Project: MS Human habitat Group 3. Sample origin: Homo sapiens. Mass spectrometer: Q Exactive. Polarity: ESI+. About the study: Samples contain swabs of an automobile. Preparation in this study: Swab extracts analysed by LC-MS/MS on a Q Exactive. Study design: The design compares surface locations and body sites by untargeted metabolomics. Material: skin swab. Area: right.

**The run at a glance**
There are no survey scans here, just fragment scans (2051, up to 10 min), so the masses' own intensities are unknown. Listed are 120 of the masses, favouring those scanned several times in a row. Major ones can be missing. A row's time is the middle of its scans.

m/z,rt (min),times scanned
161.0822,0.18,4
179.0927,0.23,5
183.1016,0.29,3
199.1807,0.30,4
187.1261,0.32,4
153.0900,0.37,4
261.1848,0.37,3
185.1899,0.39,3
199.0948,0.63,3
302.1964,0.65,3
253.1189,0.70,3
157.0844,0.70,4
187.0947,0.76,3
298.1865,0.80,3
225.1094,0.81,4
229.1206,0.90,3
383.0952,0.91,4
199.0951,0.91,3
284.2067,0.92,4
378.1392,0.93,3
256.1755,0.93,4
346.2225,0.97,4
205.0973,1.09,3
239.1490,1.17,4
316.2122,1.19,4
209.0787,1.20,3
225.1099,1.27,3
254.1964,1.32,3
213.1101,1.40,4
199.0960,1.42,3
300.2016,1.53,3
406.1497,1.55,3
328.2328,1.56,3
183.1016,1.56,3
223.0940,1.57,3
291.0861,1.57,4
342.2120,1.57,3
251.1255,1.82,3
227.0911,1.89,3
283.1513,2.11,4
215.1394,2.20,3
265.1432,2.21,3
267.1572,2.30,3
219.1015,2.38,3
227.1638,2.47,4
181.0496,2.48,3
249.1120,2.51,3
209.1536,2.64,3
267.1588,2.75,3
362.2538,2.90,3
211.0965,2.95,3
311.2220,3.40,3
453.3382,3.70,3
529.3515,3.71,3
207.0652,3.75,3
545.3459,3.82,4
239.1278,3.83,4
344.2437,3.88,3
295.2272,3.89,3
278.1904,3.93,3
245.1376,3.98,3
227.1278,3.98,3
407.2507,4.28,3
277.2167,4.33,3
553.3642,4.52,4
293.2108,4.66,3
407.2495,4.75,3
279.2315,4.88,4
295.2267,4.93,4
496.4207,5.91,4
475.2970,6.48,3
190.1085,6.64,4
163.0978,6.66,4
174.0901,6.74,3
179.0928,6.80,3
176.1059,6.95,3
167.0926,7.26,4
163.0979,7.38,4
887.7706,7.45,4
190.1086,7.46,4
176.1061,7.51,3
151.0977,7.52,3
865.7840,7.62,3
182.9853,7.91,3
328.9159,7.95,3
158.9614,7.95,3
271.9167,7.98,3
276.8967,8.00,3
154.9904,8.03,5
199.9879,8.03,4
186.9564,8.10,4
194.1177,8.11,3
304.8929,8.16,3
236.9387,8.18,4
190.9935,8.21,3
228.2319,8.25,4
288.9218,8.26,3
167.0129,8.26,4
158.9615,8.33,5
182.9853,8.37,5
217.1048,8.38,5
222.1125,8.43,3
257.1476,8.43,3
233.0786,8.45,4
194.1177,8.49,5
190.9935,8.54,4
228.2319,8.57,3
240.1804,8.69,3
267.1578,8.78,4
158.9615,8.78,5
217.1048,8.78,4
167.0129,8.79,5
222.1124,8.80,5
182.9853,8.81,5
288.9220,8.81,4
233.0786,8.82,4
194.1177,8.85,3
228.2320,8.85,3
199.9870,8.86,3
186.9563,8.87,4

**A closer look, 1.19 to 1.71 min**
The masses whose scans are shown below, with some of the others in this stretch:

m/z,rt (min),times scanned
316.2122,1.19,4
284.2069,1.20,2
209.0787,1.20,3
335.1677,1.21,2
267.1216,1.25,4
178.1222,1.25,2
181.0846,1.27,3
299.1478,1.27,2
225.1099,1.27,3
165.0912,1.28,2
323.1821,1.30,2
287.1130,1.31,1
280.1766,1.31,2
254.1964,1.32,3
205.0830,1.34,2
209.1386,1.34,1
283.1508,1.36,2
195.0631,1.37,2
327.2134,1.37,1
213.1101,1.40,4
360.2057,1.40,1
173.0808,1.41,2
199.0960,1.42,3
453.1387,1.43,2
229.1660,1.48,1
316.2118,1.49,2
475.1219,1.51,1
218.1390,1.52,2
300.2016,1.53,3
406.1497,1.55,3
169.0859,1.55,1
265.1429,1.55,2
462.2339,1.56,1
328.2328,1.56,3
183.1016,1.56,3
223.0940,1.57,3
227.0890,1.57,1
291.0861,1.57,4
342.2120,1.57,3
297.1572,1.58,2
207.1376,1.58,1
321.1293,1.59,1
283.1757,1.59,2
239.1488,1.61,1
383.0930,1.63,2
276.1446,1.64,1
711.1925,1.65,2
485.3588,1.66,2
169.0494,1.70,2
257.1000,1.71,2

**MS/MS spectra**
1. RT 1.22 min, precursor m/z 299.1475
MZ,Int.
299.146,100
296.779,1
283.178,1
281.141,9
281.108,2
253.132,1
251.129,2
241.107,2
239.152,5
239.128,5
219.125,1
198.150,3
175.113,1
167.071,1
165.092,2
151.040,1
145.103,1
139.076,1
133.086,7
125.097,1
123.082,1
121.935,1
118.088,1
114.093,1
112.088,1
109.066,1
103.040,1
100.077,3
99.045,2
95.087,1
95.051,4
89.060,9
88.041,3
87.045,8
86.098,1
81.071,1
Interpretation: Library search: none. No formula scored well. Small ions: 89.060 C4H9O2+.

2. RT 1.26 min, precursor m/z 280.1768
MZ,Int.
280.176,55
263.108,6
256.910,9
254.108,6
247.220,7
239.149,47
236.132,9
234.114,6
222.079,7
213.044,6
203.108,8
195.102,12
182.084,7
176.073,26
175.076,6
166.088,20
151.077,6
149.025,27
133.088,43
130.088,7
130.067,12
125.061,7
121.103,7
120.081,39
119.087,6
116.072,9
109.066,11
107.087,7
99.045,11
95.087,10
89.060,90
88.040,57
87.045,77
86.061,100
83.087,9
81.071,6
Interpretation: Tentative composition C12H26NO6+.
Peak formulas, by exact mass:
  83.087 = C6H11+ loss of C6H15NO6
  86.061 = C4H8NO+ loss of C8H18O5
  87.045 = C4H7O2+ loss of C8H19NO4
  88.040 = C3H6NO2+ loss of C9H20O4
  89.060 = C4H9O2+ loss of C8H17NO4
  119.087 = C9H11+
  120.081 = C8H10N+
  125.061 = C7H9O2+
  151.077 = C9H11O2+
  195.102 = C11H15O3+
  239.149 = C10H23O6+ loss of C2H3N
  280.176 = precursor

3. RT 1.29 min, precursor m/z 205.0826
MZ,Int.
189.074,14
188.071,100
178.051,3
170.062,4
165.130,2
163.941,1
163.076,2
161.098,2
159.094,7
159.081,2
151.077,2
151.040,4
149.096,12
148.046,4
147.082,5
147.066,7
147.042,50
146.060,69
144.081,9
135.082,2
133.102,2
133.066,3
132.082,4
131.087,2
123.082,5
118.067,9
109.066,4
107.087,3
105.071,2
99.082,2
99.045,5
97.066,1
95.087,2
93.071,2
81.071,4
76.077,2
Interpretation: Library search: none. No formula scored well. Small ions: 149.096 C10H13O+.

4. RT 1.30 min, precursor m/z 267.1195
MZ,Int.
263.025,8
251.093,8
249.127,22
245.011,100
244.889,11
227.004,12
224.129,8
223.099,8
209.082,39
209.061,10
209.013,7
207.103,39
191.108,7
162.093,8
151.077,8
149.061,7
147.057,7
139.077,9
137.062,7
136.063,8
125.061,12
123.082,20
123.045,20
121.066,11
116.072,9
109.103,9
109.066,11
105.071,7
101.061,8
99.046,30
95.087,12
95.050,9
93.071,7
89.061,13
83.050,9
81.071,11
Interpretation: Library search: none. No formula scored well. Small ions: 89.061 C4H9O2+.

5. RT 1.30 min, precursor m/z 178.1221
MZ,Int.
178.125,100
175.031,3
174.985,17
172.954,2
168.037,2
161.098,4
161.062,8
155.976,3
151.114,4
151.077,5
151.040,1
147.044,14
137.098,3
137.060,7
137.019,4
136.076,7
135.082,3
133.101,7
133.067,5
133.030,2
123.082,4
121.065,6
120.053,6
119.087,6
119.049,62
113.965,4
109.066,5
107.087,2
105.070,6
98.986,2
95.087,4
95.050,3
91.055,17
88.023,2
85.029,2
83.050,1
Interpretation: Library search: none. Ranked ion formulas (unconfirmed): C11H16NO+ 0.16. Neutral losses: C3H6 to 136.076, C3H9N to 119.049. Small ions: 121.065 C8H9O+, 105.070 C8H9+, 91.055 C7H7+.

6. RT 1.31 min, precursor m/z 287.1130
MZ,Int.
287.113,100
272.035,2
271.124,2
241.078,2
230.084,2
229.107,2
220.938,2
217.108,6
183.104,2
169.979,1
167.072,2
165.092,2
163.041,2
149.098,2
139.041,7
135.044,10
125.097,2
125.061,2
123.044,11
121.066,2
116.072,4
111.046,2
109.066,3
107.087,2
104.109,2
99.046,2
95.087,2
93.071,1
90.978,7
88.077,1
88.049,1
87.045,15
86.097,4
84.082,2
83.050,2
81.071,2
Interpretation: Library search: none. No formula scored well. Neutral losses: C6H10O5 to 125.061. Small ions: 125.061 C7H9O2+, 123.044 C7H7O2+, 86.097 C5H12N+.

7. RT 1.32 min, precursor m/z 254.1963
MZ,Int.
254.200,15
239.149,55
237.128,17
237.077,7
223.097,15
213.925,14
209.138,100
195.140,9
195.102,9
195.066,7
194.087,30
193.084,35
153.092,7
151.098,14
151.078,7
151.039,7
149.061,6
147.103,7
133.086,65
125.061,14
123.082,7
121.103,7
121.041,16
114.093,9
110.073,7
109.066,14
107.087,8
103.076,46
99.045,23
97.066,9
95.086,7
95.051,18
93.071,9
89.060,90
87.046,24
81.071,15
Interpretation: Likely formula C11H24O5 ([M+NH4]+, ion C11H28NO5+).

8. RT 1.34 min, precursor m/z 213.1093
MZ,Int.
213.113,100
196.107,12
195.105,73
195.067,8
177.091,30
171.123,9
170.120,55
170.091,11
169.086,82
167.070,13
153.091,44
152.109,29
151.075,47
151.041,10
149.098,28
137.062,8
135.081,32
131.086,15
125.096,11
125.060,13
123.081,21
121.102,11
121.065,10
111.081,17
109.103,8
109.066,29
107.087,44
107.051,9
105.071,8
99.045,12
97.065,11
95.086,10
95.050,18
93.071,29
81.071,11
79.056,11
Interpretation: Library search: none. No formula scored well.

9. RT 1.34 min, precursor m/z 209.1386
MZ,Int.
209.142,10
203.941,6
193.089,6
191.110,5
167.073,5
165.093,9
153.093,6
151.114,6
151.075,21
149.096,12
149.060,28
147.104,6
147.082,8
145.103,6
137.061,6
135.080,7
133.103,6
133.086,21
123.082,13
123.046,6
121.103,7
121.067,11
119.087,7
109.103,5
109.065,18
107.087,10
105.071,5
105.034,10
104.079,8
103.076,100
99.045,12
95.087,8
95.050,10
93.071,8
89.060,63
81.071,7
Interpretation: [M+H]+ of C9H20O5; best candidate, uncertain: COCCOCCOCCOCCO.
Peak formulas, by exact mass:
  81.071 = C6H9+
  89.060 = C4H9O2+ loss of C5H12O3
  95.050 = C6H7O+
  99.045 = C5H7O2+
  103.076 = C5H11O2+ loss of C4H10O3
  109.065 = C7H9O+
Ranked candidates for C9H20O5 [M+H]+:
  55% COCCOCCOCCOCCO
  45% other

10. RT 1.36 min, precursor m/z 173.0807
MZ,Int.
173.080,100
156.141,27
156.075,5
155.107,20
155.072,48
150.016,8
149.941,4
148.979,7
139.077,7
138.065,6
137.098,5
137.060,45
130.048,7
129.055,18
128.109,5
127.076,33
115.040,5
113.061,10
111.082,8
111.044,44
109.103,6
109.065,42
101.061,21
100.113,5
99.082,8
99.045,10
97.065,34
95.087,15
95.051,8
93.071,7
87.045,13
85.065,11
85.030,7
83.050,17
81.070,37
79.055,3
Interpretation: The ion is C8H13O4+.
Peak formulas, by exact mass:
  81.070 = C6H9+ loss of C2H4O4
  83.050 = C5H7O+ loss of C3H6O3
  85.065 = C5H9O+ loss of C3H4O3
  87.045 = C4H7O2+ loss of C4H6O2
  97.065 = C6H9O+ loss of C2H4O3
  99.045 = C5H7O2+ loss of C3H6O2
  109.065 = C7H9O+ loss of CH2O2 + H2O
  111.044 = C6H7O2+ loss of C2H6O2
  115.040 = C5H7O3+ loss of C3H6O
  127.076 = C7H11O2+ loss of CH2O2
  129.055 = C6H9O3+ loss of C2H4O
  137.060 = C8H9O2+ loss of 2 H2O
  173.080 = precursor

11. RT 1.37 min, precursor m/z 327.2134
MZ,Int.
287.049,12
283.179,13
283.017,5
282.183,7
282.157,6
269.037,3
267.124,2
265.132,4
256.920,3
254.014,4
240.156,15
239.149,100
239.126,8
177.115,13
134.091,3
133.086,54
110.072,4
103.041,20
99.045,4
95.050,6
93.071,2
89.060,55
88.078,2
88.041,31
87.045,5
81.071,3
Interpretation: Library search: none. No formula scored well. Small ions: 89.060 C4H9O2+.

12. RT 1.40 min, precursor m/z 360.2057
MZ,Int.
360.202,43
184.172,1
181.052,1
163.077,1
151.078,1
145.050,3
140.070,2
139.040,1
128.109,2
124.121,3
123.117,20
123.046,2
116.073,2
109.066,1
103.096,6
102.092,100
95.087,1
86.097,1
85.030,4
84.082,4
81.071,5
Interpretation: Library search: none. No formula scored well. Small ions: 123.117 C9H15+, 102.092 C5H12NO+.

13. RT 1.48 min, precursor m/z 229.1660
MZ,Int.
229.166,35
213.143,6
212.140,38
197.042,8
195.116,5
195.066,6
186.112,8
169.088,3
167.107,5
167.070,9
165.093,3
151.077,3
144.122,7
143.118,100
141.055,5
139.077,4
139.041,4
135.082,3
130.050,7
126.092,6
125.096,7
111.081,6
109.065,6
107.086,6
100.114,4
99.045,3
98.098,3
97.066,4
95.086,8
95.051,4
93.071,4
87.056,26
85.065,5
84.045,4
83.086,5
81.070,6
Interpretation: Likely formula C10H20N4O2 ([M+H]+, ion C10H21N4O2+). This scan alone may not settle the call.
Peak formulas, by exact mass:
  81.070 = C6H9+ loss of C4H12N4O2
  83.086 = C6H11+ loss of C4H10N4O2
  84.045 = C4H6NO+ loss of C6H15N3O
  85.065 = C5H9O+ loss of C5H12N4O
  87.056 = C3H7N2O+ loss of C7H14N2O
  95.086 = C7H11+ loss of C3H10N4O2
  107.086 = C8H11+ loss of C2H10N4O2
  109.065 = C7H9O+ loss of C3H12N4O
  111.081 = C7H11O+ loss of C3H10N4O
  126.092 = C7H12NO+ loss of C3H9N3O
  143.118 = C7H15N2O+ loss of C3H6N2O
  212.140 = C10H18N3O2+ loss of NH3
  229.166 = precursor
Ranked candidates for C10H20N4O2 [M+H]+:
  15% NCCCCCCNC(=O)N1CCNC1=O (in silico)
  4% O=C1NCCCCCCNC(=O)NCCN1 (in silico)
  81% other

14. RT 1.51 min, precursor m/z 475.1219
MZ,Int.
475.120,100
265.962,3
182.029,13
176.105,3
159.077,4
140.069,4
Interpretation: The ion is C21H24NaO11+. Another ion of the same compound would help confirm this.

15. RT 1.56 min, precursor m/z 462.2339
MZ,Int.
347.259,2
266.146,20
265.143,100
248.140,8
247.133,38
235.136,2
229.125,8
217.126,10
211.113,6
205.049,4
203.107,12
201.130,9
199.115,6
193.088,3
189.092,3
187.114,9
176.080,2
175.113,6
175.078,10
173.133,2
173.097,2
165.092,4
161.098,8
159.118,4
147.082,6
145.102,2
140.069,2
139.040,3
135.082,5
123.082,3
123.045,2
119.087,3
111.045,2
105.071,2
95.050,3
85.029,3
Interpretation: Likely formula C21H32O10 ([M+NH4]+, ion C21H36NO10+). Likely class: Prenol lipids. This scan alone may not settle the call.
Peak formulas, by exact mass:
  135.082 = C9H11O+
  165.092 = C10H13O2+
  203.107 = C13H15O2+
  247.133 = C15H19O3+
  265.143 = C15H21O4+ loss of C6H15NO6
Ranked candidates for C21H32O10 [M+NH4]+:
  36% dihydrophaseic acid 4-O-glucoside, CC(C=CC1(O)C2(C)COC1(C)CC(OC1OC(CO)C(O)C(O)C1O)C2)=CC(=O)O
  9% CC1C2(OC3OC(CO)C(O)C(O)C3O)CC34CC(=O)OC3(CC(O)C4C)C1(C)CO2
  55% other

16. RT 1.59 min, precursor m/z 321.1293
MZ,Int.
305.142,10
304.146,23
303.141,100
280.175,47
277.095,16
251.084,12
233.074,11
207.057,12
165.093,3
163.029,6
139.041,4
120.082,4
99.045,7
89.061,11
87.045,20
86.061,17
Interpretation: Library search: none. No formula scored well. Small ions: 87.045 C4H7O2+, 86.061 C4H8NO+.

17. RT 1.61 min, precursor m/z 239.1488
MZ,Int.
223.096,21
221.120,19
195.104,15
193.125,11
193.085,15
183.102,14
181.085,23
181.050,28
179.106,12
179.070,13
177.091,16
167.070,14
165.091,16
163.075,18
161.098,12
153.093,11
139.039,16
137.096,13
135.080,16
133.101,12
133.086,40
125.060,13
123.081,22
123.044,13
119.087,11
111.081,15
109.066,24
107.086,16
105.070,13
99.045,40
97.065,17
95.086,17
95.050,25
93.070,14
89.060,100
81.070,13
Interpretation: Tentative composition C10H23O6+.
Peak formulas, by exact mass:
  81.070 = C6H9+
  89.060 = C4H9O2+ loss of C6H14O4
  93.070 = C7H9+
  95.050 = C6H7O+
  95.086 = C7H11+
  97.065 = C6H9O+
  99.045 = C5H7O2+
  105.070 = C8H9+
  107.086 = C8H11+
  111.081 = C7H11O+
  123.044 = C7H7O2+
  125.060 = C7H9O2+
  135.080 = C9H11O+
  137.096 = C9H13O+
Ranked candidates for C10H22O6 [M+H]+:
  32% pentaethylene glycol, OCCOCCOCCOCCOCCO
  6% 1,2,5,6-tetramethoxyhexane-3,4-diol, COCC(OC)C(O)C(O)C(COC)OC
  3% COCC(O)C(OC)C(OC)C(CO)OC
  59% other

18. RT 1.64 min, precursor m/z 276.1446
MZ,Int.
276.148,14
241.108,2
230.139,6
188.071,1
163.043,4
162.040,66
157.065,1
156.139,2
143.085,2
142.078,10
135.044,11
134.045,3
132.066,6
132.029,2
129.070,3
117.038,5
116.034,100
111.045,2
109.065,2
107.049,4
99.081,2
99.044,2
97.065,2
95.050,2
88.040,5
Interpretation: Tentative composition C12H22NO6+.
Peak formulas, by exact mass:
  88.040 = C3H6NO2+ loss of C9H16O4
  107.049 = C7H7O+
  116.034 = C4H6NO3+ loss of C8H16O3
  132.066 = C5H10NO3+ loss of C7H12O3
  135.044 = C8H7O2+
  162.040 = C5H8NO5+ loss of C7H14O
  230.139 = C11H20NO4+ loss of CH2O2
  276.148 = precursor

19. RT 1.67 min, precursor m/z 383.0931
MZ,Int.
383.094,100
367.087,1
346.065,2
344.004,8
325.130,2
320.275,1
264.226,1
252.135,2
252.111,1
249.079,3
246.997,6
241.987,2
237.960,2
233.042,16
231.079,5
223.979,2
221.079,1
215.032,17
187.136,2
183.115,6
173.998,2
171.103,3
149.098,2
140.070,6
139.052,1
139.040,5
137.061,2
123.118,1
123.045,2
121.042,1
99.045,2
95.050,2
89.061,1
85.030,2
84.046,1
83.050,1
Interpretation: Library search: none. No formula scored well. Small ions: 137.061 C8H9O2+, 123.045 C7H7O2+.

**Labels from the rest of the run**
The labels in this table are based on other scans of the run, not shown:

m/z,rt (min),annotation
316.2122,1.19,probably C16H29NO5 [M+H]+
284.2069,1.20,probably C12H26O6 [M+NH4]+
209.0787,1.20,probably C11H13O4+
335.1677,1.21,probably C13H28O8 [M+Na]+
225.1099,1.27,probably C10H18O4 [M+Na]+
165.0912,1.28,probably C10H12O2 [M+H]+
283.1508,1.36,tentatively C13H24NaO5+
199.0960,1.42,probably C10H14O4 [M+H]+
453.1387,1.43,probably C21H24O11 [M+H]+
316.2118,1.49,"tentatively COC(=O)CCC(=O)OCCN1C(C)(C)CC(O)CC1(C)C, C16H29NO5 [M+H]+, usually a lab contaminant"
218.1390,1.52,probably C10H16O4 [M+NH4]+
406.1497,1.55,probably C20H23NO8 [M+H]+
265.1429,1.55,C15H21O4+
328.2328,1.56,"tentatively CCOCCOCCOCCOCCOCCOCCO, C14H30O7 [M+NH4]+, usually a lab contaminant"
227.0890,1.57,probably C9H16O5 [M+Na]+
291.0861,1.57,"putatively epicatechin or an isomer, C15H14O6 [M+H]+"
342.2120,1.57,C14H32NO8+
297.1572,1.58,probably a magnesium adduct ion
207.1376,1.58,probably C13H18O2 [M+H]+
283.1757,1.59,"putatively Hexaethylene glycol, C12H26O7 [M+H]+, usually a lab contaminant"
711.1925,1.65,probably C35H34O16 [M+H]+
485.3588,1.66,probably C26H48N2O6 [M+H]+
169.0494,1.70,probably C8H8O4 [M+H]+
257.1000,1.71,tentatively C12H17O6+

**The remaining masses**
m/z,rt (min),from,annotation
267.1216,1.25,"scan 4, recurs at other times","not assigned (perhaps background, or a peak's tail)"
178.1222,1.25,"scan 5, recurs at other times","not assigned (perhaps background, or a peak's tail)"
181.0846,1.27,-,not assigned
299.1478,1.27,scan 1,not assigned
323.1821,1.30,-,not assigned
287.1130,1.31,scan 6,not assigned
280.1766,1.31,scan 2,tentatively C12H26NO6+
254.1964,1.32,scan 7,probably C11H24O5 [M+NH4]+
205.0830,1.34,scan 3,not assigned
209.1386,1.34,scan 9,"tentatively COCCOCCOCCOCCO, C9H20O5 [M+H]+, usually a lab contaminant"
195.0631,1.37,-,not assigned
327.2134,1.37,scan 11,not assigned
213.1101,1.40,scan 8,not assigned
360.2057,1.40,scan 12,not assigned
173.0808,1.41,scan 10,C8H13O4+
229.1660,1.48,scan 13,probably C10H20N4O2 [M+H]+
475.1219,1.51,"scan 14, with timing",probably [M+Na]+ of the molecule that gives 453.1387 (C21H24O11)
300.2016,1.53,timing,"probably [M+NH4]+ of the molecule that gives 283.1757 (putatively Hexaethylene glycol), usually a lab contaminant"
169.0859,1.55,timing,probably [M+H-2H2O]+ of the molecule that gives 227.0890 (C9H16O5)
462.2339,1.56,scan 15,probably C21H32O10 [M+NH4]+
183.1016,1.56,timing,probably [M+H-H2O]+ of the molecule that gives 218.1390 (C10H16O4)
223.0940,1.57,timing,probably [M+Na]+ of the molecule that gives 218.1390 (C10H16O4)
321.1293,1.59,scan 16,not assigned
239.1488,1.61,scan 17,"tentatively C10H23O6+, in a PEG-type series, so probably a contaminant"
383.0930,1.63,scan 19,not assigned
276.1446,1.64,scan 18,tentatively C12H22NO6+

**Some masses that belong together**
- At 1.43 min, 2 masses probably come from one molecule, C21H24O11: 453.1387 [M+H]+ and 475.1219 [M+Na]+.
- At 1.52 min, 3 masses probably come from one molecule, C10H16O4: 218.1390 [M+NH4]+, 223.0940 [M+Na]+ and 183.1016 [M+H-H2O]+.
- At 1.57 min, 2 masses probably come from one molecule, C9H16O5: 227.0890 [M+Na]+ and 169.0859 [M+H-2H2O]+.
- At 1.59 min, 2 masses probably come from one molecule, putatively Hexaethylene glycol (C12H26O7), usually a lab contaminant: 283.1757 [M+H]+ and 300.2016 [M+NH4]+.